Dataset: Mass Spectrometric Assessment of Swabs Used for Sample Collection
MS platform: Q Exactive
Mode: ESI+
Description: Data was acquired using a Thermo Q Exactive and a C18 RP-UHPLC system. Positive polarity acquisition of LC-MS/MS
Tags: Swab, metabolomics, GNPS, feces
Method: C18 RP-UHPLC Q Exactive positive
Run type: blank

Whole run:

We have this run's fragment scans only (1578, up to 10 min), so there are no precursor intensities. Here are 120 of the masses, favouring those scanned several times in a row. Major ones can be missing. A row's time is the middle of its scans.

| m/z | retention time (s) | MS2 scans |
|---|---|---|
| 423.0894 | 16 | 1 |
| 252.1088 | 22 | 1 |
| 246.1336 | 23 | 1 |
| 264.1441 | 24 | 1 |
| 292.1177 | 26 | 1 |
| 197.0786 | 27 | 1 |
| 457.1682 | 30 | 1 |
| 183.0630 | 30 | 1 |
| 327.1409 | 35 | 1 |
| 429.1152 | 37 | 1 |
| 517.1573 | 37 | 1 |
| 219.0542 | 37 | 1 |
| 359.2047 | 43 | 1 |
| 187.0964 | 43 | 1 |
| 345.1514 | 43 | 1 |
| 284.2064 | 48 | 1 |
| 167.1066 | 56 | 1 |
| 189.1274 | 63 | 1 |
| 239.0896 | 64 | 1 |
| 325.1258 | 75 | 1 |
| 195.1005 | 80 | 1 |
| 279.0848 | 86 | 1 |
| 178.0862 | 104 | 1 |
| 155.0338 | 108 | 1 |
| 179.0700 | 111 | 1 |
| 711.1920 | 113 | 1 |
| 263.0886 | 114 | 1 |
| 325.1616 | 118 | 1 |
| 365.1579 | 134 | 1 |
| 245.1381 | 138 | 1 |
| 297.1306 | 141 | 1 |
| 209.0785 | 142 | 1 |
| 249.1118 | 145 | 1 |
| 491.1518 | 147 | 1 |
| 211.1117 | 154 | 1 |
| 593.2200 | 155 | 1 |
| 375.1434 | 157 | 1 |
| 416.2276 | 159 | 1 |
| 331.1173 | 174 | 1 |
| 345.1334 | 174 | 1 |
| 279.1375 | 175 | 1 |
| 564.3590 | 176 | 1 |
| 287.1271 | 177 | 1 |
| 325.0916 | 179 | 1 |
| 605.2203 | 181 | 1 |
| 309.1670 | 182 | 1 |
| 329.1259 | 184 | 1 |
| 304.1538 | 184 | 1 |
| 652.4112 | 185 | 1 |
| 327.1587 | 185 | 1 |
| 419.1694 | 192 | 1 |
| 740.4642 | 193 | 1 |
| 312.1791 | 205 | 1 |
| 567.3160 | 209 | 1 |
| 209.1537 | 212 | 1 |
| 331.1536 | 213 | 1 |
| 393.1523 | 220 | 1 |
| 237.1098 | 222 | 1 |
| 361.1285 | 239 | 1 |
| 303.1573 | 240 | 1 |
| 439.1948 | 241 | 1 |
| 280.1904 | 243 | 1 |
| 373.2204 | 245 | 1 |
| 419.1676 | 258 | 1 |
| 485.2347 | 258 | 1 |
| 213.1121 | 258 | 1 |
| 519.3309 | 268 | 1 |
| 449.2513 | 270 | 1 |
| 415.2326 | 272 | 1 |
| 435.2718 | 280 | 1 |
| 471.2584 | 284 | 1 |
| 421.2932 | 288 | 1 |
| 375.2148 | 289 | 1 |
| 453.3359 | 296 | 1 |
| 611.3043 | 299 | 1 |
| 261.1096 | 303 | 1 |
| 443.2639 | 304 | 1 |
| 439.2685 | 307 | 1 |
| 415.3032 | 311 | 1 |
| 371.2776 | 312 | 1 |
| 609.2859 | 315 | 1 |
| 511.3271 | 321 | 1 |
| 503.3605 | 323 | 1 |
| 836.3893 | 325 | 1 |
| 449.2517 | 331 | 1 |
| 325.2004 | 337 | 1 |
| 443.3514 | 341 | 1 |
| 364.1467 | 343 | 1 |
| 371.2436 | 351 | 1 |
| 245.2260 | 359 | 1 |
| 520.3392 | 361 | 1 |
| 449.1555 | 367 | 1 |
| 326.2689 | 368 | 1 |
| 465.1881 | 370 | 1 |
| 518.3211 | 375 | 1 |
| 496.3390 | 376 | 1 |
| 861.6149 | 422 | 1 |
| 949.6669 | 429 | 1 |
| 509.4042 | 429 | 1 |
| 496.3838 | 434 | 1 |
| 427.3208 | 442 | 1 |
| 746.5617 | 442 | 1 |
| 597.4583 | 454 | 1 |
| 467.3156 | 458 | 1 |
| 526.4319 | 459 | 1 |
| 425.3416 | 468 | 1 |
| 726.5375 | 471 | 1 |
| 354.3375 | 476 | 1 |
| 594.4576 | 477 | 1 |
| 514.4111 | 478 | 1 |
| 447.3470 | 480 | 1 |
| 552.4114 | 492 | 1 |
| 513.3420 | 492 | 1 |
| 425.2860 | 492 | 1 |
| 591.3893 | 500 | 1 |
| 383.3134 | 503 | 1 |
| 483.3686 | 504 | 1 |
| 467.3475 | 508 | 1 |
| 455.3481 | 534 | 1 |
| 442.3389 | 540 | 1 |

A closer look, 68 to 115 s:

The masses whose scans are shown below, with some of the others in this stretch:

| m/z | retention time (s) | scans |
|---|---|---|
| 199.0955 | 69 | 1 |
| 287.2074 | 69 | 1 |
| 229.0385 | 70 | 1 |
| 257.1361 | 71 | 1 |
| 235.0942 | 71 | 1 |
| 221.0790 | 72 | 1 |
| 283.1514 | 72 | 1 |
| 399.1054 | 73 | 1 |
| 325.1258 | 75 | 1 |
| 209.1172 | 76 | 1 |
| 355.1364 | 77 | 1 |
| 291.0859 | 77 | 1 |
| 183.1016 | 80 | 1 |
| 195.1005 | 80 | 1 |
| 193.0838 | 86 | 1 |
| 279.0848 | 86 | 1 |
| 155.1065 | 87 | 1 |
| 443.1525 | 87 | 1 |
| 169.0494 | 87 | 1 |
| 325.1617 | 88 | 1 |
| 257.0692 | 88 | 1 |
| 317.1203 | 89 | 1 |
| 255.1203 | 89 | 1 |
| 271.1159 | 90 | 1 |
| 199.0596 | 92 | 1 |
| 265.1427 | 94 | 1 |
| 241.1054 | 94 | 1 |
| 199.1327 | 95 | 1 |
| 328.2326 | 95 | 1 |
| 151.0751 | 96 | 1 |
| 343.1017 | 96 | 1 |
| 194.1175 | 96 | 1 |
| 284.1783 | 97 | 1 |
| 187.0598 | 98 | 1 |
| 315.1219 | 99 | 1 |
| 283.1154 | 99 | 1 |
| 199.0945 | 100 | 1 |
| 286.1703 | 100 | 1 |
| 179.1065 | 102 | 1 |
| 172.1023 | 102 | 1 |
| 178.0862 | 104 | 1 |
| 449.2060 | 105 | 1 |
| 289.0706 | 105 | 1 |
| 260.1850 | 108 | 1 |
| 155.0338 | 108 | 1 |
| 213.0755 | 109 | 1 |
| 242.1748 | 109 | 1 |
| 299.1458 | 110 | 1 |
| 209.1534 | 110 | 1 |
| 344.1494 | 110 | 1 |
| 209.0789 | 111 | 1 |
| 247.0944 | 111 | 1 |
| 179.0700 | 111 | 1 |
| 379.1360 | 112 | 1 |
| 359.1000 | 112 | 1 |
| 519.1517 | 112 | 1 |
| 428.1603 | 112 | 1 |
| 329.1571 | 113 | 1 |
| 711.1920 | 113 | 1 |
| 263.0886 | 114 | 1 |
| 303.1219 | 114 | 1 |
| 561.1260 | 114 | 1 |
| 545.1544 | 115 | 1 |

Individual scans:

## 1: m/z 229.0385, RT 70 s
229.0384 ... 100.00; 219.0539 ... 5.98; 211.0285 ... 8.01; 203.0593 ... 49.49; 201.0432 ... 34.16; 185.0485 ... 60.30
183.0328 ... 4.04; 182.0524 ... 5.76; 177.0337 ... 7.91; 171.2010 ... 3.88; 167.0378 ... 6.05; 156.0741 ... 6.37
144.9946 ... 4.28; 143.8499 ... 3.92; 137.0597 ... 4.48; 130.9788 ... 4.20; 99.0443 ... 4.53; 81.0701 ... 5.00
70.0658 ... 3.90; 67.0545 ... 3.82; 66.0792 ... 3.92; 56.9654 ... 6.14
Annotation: Reads as metal adduct ion. (p = 0.72)

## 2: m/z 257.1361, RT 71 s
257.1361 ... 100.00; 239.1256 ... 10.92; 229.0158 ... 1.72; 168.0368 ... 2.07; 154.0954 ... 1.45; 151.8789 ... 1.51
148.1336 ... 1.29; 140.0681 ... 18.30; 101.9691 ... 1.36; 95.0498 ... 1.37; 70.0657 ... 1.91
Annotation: Losses from the precursor: H2O to 239.1256. Low-mass fragments fit 148.1336 C7H18NO2+, 70.0657 C4H8N+. Formula: undetermined. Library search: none.

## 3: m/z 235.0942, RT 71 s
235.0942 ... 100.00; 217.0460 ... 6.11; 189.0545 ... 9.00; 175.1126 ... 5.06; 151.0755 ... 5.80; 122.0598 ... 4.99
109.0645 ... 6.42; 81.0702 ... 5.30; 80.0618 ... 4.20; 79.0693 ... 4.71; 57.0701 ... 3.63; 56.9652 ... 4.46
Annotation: Ion formula probably C11H16NaO4+. Another ion of the same compound would help confirm this.

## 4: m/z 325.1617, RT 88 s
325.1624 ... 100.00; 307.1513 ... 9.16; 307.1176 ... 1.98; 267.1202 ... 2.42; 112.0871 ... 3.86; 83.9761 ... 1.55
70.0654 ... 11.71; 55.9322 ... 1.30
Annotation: Level 4: C13H20N6O4 | [M+H]+.
Annotated peaks:
- 325.1624 precursor
- 307.1513 C13H19N6O3+ (loss of H2O)
- 267.1202 C10H15N6O3+ (loss of C3H6O)
- 112.0871 C5H10N3+
- 70.0654 C4H8N+

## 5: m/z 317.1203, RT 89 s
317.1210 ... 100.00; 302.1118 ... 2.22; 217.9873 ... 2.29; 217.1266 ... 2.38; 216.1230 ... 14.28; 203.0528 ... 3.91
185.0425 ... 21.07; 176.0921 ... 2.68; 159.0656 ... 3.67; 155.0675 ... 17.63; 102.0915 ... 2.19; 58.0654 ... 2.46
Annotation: C12H22NaO8+; most likely C12H22O8 as [M+Na]+. No structure assigned. (p = 0.98).
Annotated peaks:
- 317.1210 precursor
- 203.0528 C6H12NaO6+
- 185.0425 C6H10NaO5+
- 159.0656 C7H11O4+
- 155.0675 C6H12NaO3+

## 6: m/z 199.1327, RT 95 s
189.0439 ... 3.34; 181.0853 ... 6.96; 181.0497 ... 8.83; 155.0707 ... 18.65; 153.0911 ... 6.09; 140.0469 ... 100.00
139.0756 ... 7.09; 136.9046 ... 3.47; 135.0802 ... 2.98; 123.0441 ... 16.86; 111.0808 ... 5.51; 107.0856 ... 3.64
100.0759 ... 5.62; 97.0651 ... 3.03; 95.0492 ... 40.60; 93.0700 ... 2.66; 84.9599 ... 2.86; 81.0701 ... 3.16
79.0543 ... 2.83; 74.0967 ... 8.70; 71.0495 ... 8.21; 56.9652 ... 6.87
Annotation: C11H19O3+; most likely C11H18O3 as [M+H]+. No structure assigned.

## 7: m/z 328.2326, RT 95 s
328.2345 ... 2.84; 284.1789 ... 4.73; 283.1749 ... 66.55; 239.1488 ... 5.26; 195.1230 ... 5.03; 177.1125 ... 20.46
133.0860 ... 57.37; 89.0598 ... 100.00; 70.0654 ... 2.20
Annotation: Tentatively CCOCCOCCOCCOCCOCCOCCO (C14H30O7, [M+NH4]+). (p = 0.62). Class: Organooxygen compounds.
Chance of each structure for C14H30O7 [M+NH4]+:
- CCOCCOCCOCCOCCOCCOCCO 0.62
- none of these 0.38
Annotated peaks:
- 328.2345 precursor
- 283.1749 C12H27O7+ (loss of C2H7N)
- 239.1488 C10H23O6+ (loss of C4H11NO)
- 195.1230 C8H19O5+
- 177.1125 C8H17O4+
- 133.0860 C6H13O3+
- 89.0598 C4H9O2+

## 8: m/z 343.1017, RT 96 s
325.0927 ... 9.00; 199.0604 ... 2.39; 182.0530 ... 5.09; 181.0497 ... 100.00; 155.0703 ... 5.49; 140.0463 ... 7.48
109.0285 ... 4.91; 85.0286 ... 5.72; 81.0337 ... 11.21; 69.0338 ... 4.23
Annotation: Tentatively COc1cc(C(=O)OCC2OC(O)C(O)C(O)C2O)cc(OC)c1O or a related isomer (C15H20O10, [M+H-H2O]+). (p = 0.52).
Chance of each structure for C15H20O10 [M+H-H2O]+:
- COc1cc(C(=O)OCC2OC(O)C(O)C(O)C2O)cc(OC)c1O 0.36
- Benzoic acid + 1O, 2MeO, O-Hex, COc1cc(C(=O)OC2OC(CO)C(O)C(O)C2O)cc(OC)c1O 0.05
- none of these 0.59
Annotated peaks:
- 325.0927 C15H17O8+ (loss of H2O)
- 181.0497 C9H9O4+
- 155.0703 C8H11O3+
- 109.0285 C6H5O2+
- 85.0286 C4H5O2+
- 81.0337 C5H5O+
- 69.0338 C4H5O+

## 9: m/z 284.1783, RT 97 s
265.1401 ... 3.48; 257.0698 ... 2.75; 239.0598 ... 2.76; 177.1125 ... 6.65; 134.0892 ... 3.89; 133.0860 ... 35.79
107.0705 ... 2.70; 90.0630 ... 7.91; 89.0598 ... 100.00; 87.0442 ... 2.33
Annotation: [M+H]+ of C12H26O7, probably Hexaethylene glycol, OCCOCCOCCOCCOCCOCCO. (p = 0.75) Class: Organooxygen compounds. What was isolated is the M+1 isotope of that ion.

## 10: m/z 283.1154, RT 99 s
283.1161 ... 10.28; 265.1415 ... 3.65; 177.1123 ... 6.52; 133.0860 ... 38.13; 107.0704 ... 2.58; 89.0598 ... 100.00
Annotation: Ion formula probably C12H20NaO6+. This spectrum alone may not be enough to confirm it. (p = 0.72).
Annotated peaks:
- 283.1161 precursor
- 177.1123 C8H17O4+
- 133.0860 C6H13O3+
- 89.0598 C4H9O2+

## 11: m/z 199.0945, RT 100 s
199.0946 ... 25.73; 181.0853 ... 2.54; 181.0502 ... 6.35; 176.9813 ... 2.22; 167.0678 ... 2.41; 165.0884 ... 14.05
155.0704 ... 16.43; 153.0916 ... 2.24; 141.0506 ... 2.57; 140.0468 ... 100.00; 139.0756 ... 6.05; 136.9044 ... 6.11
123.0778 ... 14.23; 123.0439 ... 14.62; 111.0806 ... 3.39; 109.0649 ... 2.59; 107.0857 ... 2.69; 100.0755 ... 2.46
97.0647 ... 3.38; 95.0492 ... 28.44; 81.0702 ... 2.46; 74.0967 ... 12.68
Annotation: Low-mass fragments fit 155.0704 C8H11O3+, 123.0439 C7H7O2+. Formula: undetermined. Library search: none.

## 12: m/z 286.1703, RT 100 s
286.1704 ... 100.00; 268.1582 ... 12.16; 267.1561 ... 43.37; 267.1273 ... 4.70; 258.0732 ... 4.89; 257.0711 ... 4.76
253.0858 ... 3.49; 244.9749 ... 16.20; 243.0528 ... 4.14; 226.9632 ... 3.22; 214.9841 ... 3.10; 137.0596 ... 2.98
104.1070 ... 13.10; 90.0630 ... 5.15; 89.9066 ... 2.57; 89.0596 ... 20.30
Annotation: Formula: undetermined. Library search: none.

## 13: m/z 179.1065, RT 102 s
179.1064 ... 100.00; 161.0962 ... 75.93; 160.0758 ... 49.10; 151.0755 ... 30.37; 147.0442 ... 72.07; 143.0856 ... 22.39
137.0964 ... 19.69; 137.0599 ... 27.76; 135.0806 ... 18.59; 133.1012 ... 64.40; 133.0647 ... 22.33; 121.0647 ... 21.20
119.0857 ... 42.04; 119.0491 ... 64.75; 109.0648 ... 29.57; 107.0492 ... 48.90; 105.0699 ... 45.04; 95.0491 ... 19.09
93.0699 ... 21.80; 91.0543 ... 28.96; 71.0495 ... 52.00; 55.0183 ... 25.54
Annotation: C11H15O2+; most likely C11H14O2 as [M+H]+. No structure assigned. (p = 0.72).
Annotated peaks:
- 179.1064 precursor
- 161.0962 C11H13O+ (loss of H2O)
- 151.0755 C9H11O2+ (loss of C2H4)
- 143.0856 C11H11+ (loss of 2 H2O)
- 137.0964 C9H13O+ (loss of C2H2O)
- 137.0599 C8H9O2+ (loss of C3H6)
- 135.0806 C9H11O+ (loss of C2H4O)
- 133.1012 C10H13+ (loss of CH2O2)
- 133.0647 C9H9O+ (loss of C2H6O)
- 121.0647 C8H9O+ (loss of C3H6O)
- 119.0857 C9H11+ (loss of C2H4O2)
- 119.0491 C8H7O+ (loss of C3H8O)
- 109.0648 C7H9O+ (loss of C4H6O)
- 107.0492 C7H7O+ (loss of C4H8O)
- 105.0699 C8H9+ (loss of C3H6O2)
- 95.0491 C6H7O+ (loss of C5H8O)
- 93.0699 C7H9+ (loss of C4H6O2)
- 91.0543 C7H7+ (loss of C4H8O2)
- 71.0495 C4H7O+
- 55.0183 C3H3O+

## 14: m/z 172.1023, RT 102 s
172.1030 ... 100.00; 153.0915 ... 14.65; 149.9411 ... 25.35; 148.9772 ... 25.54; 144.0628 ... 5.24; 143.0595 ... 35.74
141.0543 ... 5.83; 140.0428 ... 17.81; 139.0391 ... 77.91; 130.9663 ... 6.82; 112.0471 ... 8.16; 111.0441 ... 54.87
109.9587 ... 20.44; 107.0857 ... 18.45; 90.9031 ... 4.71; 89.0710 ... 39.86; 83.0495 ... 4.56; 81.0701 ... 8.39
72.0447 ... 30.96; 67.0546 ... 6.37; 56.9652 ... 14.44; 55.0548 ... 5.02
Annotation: Formula: undetermined. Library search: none.

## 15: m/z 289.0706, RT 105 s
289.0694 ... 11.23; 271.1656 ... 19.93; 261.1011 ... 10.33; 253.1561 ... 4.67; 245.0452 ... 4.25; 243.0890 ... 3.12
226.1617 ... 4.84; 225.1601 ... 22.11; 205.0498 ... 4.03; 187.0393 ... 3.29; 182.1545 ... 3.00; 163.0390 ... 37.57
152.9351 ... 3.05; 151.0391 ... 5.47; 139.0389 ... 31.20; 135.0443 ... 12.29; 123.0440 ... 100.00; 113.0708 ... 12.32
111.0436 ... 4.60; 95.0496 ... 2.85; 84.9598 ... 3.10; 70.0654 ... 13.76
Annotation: Low-mass fragments fit 139.0389 C7H7O3+, 123.0440 C7H7O2+, 113.0708 C5H9N2O+, 70.0654 C4H8N+. Formula: undetermined. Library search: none.

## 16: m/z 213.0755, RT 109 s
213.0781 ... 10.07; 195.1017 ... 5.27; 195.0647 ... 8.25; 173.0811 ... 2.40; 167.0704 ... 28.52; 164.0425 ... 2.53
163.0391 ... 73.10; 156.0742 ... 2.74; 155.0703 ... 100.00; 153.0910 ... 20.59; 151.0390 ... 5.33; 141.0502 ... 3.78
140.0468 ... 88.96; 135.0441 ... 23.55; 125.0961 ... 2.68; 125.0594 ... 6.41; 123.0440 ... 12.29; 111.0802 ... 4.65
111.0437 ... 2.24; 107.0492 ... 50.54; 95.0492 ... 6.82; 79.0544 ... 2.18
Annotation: [M+H]+ of C10H12O5, probably Danielone, COc1cc(C(=O)CO)cc(OC)c1O. (p = 0.74). Class: Organooxygen compounds.
Chance of each structure for C10H12O5 [M+H]+:
- Danielone, COc1cc(C(=O)CO)cc(OC)c1O 0.74
- none of these 0.26
Annotated peaks:
- 213.0781 precursor
- 195.0647 C10H11O4+ (loss of H2O)
- 167.0704 C9H11O3+ (loss of CH2O2)
- 163.0391 C9H7O3+
- 155.0703 C8H11O3+ (loss of C2H2O2)
- 151.0390 C8H7O3+ (loss of C2H6O2)
- 140.0468 C7H8O3+•
- 135.0441 C8H7O2+ methylenedioxybenzyl or methoxybenzoyl
- 125.0594 C7H9O2+ (loss of C3H4O3)
- 123.0440 C7H7O2+ (loss of C3H6O3)
- 111.0802 C7H11O+
- 107.0492 C7H7O+
- 95.0492 C6H7O+

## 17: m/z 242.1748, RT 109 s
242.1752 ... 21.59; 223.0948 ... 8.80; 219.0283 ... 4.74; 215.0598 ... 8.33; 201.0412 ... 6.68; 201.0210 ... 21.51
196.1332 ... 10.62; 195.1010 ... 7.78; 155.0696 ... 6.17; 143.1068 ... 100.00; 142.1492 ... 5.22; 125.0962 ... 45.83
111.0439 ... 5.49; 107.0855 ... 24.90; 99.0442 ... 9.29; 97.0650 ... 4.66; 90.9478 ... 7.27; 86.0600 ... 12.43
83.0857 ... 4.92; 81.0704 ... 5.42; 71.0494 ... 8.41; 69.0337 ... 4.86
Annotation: The ion is C13H24NO3+. (p = 0.93).
Annotated peaks:
- 242.1752 precursor
- 196.1332 C11H18NO2+ (loss of C2H6O)
- 155.0696 C8H11O3+ (loss of C5H13N)
- 143.1068 C8H15O2+ (loss of C5H9NO)
- 125.0962 C8H13O+
- 111.0439 C6H7O2+
- 107.0855 C8H11+
- 99.0442 C5H7O2+
- 97.0650 C6H9O+
- 86.0600 C4H8NO+
- 83.0857 C6H11+
- 81.0704 C6H9+
- 71.0494 C4H7O+
- 69.0337 C4H5O+

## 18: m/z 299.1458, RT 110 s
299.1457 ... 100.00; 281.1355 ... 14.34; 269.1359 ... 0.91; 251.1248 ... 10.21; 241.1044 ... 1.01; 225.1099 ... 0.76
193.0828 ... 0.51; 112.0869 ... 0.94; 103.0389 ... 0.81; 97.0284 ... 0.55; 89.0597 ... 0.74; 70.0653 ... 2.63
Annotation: Losses from the precursor: H2O to 281.1355. Formula candidates: C11H19N6O4+ 0.74. The first would be C11H18N6O4 as [M+H]+. If C11H19N6O4+: assigned product ions: 281.1355 C11H17N6O3+, 269.1359 C10H17N6O3+, 251.1248 C10H15N6O2+, 241.1044 C8H13N6O3+, 225.1099 C8H13N6O2+, 112.0869 C5H10N3+, 103.0389 C4H7O3+, 89.0597 C4H9O2+, 70.0653 C4H8N+. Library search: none.

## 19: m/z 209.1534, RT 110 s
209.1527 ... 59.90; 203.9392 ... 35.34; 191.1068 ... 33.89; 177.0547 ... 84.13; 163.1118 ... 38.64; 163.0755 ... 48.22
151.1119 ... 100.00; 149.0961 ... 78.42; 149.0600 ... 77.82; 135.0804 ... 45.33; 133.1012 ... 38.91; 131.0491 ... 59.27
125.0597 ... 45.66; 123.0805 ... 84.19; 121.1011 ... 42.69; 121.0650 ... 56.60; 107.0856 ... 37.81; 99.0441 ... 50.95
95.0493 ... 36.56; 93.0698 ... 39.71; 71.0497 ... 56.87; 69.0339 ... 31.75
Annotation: C13H21O2+; most likely C13H20O2 as [M+H]+. No structure assigned. (p = 0.82).
Annotated peaks:
- 209.1527 precursor
- 163.1118 C11H15O+ (loss of C2H6O)
- 151.1119 C10H15O+ (loss of C3H6O)
- 149.0961 C10H13O+ (loss of C3H8O)
- 135.0804 C9H11O+ (loss of C4H10O)
- 133.1012 C10H13+ (loss of C3H8O2)
- 125.0597 C7H9O2+ (loss of C6H12)
- 123.0805 C8H11O+ (loss of C5H10O)
- 121.1011 C9H13+ (loss of C4H8O2)
- 121.0650 C8H9O+ (loss of C5H12O)
- 107.0856 C8H11+
- 99.0441 C5H7O2+
- 95.0493 C6H7O+
- 93.0698 C7H9+
- 71.0497 C4H7O+
- 69.0339 C4H5O+

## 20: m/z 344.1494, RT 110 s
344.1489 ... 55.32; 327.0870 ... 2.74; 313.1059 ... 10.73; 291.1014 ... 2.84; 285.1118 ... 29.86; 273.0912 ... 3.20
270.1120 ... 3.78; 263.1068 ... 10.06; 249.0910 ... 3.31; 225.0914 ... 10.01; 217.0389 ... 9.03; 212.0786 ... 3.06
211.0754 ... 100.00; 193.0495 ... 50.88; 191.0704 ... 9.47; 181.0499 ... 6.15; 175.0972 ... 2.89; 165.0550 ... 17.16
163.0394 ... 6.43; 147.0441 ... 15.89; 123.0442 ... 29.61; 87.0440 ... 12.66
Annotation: Likely calcium adduct ion: CaC13H26N3O5+. (p = 0.55)

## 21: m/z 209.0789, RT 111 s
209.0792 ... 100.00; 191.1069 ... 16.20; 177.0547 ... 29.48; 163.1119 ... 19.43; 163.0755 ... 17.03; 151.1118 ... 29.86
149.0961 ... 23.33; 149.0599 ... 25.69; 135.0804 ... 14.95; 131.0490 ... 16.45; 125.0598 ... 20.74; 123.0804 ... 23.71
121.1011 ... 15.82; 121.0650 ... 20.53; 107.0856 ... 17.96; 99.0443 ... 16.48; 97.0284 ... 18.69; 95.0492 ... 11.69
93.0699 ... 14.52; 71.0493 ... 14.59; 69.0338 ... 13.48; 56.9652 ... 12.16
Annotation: Low-mass fragments fit 149.0961 C10H13O+, 135.0804 C9H11O+, 125.0598 C7H9O2+, 123.0804 C8H11O+, 121.1011 C9H13+, 107.0856 C8H11+, 99.0443 C5H7O2+, 97.0284 C5H5O2+, 95.0492 C6H7O+, 93.0699 C7H9+, 71.0493 C4H7O+, 69.0338 C4H5O+. Formula: undetermined. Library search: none.

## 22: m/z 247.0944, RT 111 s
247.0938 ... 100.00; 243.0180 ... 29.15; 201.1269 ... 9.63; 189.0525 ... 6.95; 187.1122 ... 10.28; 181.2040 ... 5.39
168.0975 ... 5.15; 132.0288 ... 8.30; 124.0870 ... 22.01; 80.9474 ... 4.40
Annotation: The ion is C12H16NaO4+. This scan alone may not settle the call.

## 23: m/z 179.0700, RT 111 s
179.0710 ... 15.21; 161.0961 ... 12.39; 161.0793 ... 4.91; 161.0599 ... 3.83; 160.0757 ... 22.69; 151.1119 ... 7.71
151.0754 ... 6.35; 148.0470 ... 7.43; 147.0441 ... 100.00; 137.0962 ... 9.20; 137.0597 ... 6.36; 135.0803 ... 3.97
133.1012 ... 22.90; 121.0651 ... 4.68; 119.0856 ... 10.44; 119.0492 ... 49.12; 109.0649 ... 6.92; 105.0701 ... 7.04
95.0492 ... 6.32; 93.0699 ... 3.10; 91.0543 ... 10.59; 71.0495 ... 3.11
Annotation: Tentatively Methyl 4-hydroxycinnamate, COC(=O)C=Cc1ccc(O)cc1 or a related isomer (C10H10O3, [M+H]+). (p = 0.53).
Chance of each structure for C10H10O3 [M+H]+:
- Methyl 4-hydroxycinnamate, COC(=O)C=Cc1ccc(O)cc1 0.39
- Coniferyl aldehyde, COc1cc(C=CC=O)ccc1O 0.07
- none of these 0.54
Annotated peaks:
- 179.0710 precursor
- 151.0754 C9H11O2+ (loss of CO)
- 147.0441 C9H7O2+ (loss of CH4O)
- 137.0597 C8H9O2+ (loss of C2H2O)
- 121.0651 C8H9O+ (loss of C2H2O2)
- 119.0492 C8H7O+ (loss of C2H4O2)
- 109.0649 C7H9O+ (loss of C3H2O2)
- 105.0701 C8H9+ (loss of C2H2O3)
- 95.0492 C6H7O+ (loss of C4H4O2)
- 91.0543 C7H7+ (loss of C3H4O3)

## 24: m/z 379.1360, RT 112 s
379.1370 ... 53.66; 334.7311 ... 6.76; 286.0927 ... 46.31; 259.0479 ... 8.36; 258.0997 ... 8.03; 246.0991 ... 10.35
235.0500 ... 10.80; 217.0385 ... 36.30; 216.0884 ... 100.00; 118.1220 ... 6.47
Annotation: C15H19N6O6+; most likely C15H18N6O6 as [M+H]+. No structure assigned. This scan alone may not settle the call. (p = 0.85).
Chance of each structure for C15H18N6O6 [M+H]+:
- COC(=O)NC(C(=O)O)C(O)Cc1c(C)nc2n(C)c3nc[nH]c3c(=O)n12 (in silico) 0.18
- none of these 0.82
Annotated peaks:
- 379.1370 precursor
- 286.0927 C13H12N5O3+ (loss of C2H7NO3)
- 258.0997 C12H12N5O2+
- 246.0991 C11H12N5O2+
- 216.0884 C10H10N5O+

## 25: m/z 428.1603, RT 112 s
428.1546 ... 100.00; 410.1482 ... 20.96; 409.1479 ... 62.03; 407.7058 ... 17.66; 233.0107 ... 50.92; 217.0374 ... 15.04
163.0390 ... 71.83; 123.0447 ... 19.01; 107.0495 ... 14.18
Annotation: Ion formula probably C25H22N3O4+. (p = 0.73).
Annotated peaks:
- 217.0374 C11H7NO4+•
- 163.0390 C9H7O3+
- 123.0447 C7H7O2+
- 107.0495 C7H7O+

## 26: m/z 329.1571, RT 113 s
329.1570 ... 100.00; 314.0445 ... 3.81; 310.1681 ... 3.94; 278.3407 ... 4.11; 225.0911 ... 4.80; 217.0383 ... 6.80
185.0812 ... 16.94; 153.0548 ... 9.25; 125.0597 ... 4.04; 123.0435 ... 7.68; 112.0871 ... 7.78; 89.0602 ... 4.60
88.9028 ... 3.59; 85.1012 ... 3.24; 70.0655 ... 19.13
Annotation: Low-mass fragments fit 125.0597 C7H9O2+, 112.0871 C5H10N3+, 89.0602 C4H9O2+, 85.1012 C6H13+, 70.0655 C4H8N+. Often a marker: 89.0602 (polyethylene glycol unit), 70.0655 (proline immonium); isomers are possible. Formula: undetermined. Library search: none.

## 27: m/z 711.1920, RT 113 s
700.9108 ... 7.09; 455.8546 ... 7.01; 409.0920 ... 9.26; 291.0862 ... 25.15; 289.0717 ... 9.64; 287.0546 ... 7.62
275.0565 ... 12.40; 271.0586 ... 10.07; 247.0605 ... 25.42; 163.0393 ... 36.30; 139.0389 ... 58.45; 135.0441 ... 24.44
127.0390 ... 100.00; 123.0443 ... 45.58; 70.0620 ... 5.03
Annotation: C35H35O16+; most likely C35H34O16 as [M+H]+. No structure assigned. (p = 0.96).
Chance of each structure for C35H34O16 [M+H]+:
- Oc1cc(O)c2c(c1)OC(c1ccc(O)c(O)c1)C(OC1OCC(O)C(O)C1O)C2c1c(O)cc(O)c2c1OC(c1ccc(O)c(O)c1)C(O)C2 (in silico) 0.05
- Oc1cc(O)c2c(c1)OC(c1ccc(O)c(O)c1)C(O)C2c1c(O)cc(O)c2c1OC(c1ccc(O)c(O)c1)C(OC1OCC(O)C(O)C1O)C2 (in silico) 0.03
- Oc1cc(O)c2c(c1)OC(c1ccc(O)c(O)c1)C(O)C2c1c(OC2OCC(O)C(O)C2O)cc(O)c2c1OC(c1ccc(O)c(O)c1)C(O)C2 0.03
- none of these 0.89
Annotated peaks:
- 409.0920 C22H17O8+
- 291.0862 C15H15O6+
- 289.0717 C15H13O6+
- 287.0546 C15H11O6+
- 247.0605 C13H11O5+
- 163.0393 C9H7O3+
- 139.0389 C7H7O3+
- 135.0441 C8H7O2+
- 127.0390 C6H7O3+
- 123.0443 C7H7O2+

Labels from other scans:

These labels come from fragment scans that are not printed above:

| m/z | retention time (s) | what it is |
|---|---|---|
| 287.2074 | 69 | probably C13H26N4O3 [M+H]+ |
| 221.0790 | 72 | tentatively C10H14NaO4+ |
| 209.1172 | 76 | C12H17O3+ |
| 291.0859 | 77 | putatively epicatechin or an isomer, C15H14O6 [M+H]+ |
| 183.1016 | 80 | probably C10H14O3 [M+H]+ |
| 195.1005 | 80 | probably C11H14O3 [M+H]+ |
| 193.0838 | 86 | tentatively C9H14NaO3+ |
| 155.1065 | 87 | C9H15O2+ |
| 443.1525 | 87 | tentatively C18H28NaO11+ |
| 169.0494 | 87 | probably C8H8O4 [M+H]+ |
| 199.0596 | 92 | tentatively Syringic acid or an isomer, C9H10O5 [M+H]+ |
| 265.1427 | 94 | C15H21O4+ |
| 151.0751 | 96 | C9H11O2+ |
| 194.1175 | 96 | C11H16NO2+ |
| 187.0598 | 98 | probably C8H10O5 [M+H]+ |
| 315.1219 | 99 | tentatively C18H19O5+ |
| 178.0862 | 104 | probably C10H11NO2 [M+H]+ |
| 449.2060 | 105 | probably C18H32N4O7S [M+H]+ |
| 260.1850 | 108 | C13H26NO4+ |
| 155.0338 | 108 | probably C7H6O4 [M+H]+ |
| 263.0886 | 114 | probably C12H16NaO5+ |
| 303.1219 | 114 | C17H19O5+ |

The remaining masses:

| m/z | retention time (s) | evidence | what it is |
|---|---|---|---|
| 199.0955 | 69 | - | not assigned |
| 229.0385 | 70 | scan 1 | probably a metal adduct ion |
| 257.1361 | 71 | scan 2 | not assigned |
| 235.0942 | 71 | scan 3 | tentatively C11H16NaO4+ |
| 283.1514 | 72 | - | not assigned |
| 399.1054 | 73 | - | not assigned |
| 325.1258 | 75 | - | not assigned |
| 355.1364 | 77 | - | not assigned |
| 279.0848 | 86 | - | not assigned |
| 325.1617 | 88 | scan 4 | probably C13H20N6O4 [M+H]+ |
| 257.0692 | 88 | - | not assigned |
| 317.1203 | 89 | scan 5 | probably C12H22O8 [M+Na]+ |
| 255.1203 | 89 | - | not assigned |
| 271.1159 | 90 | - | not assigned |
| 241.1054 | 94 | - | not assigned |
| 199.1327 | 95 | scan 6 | probably C11H18O3 [M+H]+ |
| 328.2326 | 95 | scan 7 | tentatively CCOCCOCCOCCOCCOCCOCCO, C14H30O7 [M+NH4]+, usually a lab contaminant |
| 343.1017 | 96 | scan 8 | tentatively COc1cc(C(=O)OCC2OC(O)C(O)C(O)C2O)cc(OC)c1O or an isomer, C15H20O10 [M+H-H2O]+ |
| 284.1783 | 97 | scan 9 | perhaps an isotope peak of C12H27O7+ |
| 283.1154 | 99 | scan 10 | tentatively C12H20NaO6+ |
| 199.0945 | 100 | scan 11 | not assigned |
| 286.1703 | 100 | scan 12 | not assigned |
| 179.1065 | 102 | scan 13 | probably C11H14O2 [M+H]+ |
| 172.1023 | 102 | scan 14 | not assigned |
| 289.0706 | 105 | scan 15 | not assigned |
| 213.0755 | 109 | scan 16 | likely Danielone, C10H12O5 [M+H]+ |
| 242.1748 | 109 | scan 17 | C13H24NO3+ |
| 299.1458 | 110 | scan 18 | not assigned |
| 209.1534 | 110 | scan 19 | probably C13H20O2 [M+H]+ |
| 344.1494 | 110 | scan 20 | probably a calcium adduct ion |
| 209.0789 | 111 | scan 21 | not assigned |
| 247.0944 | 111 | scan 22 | probably C12H16NaO4+ |
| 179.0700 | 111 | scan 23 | tentatively Methyl 4-hydroxycinnamate or an isomer, C10H10O3 [M+H]+ |
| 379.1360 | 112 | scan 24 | probably C15H18N6O6 [M+H]+ |
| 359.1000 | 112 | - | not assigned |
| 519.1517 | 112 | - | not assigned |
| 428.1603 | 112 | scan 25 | tentatively C25H22N3O4+ |
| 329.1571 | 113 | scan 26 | not assigned |
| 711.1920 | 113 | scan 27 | probably C35H34O16 [M+H]+ |
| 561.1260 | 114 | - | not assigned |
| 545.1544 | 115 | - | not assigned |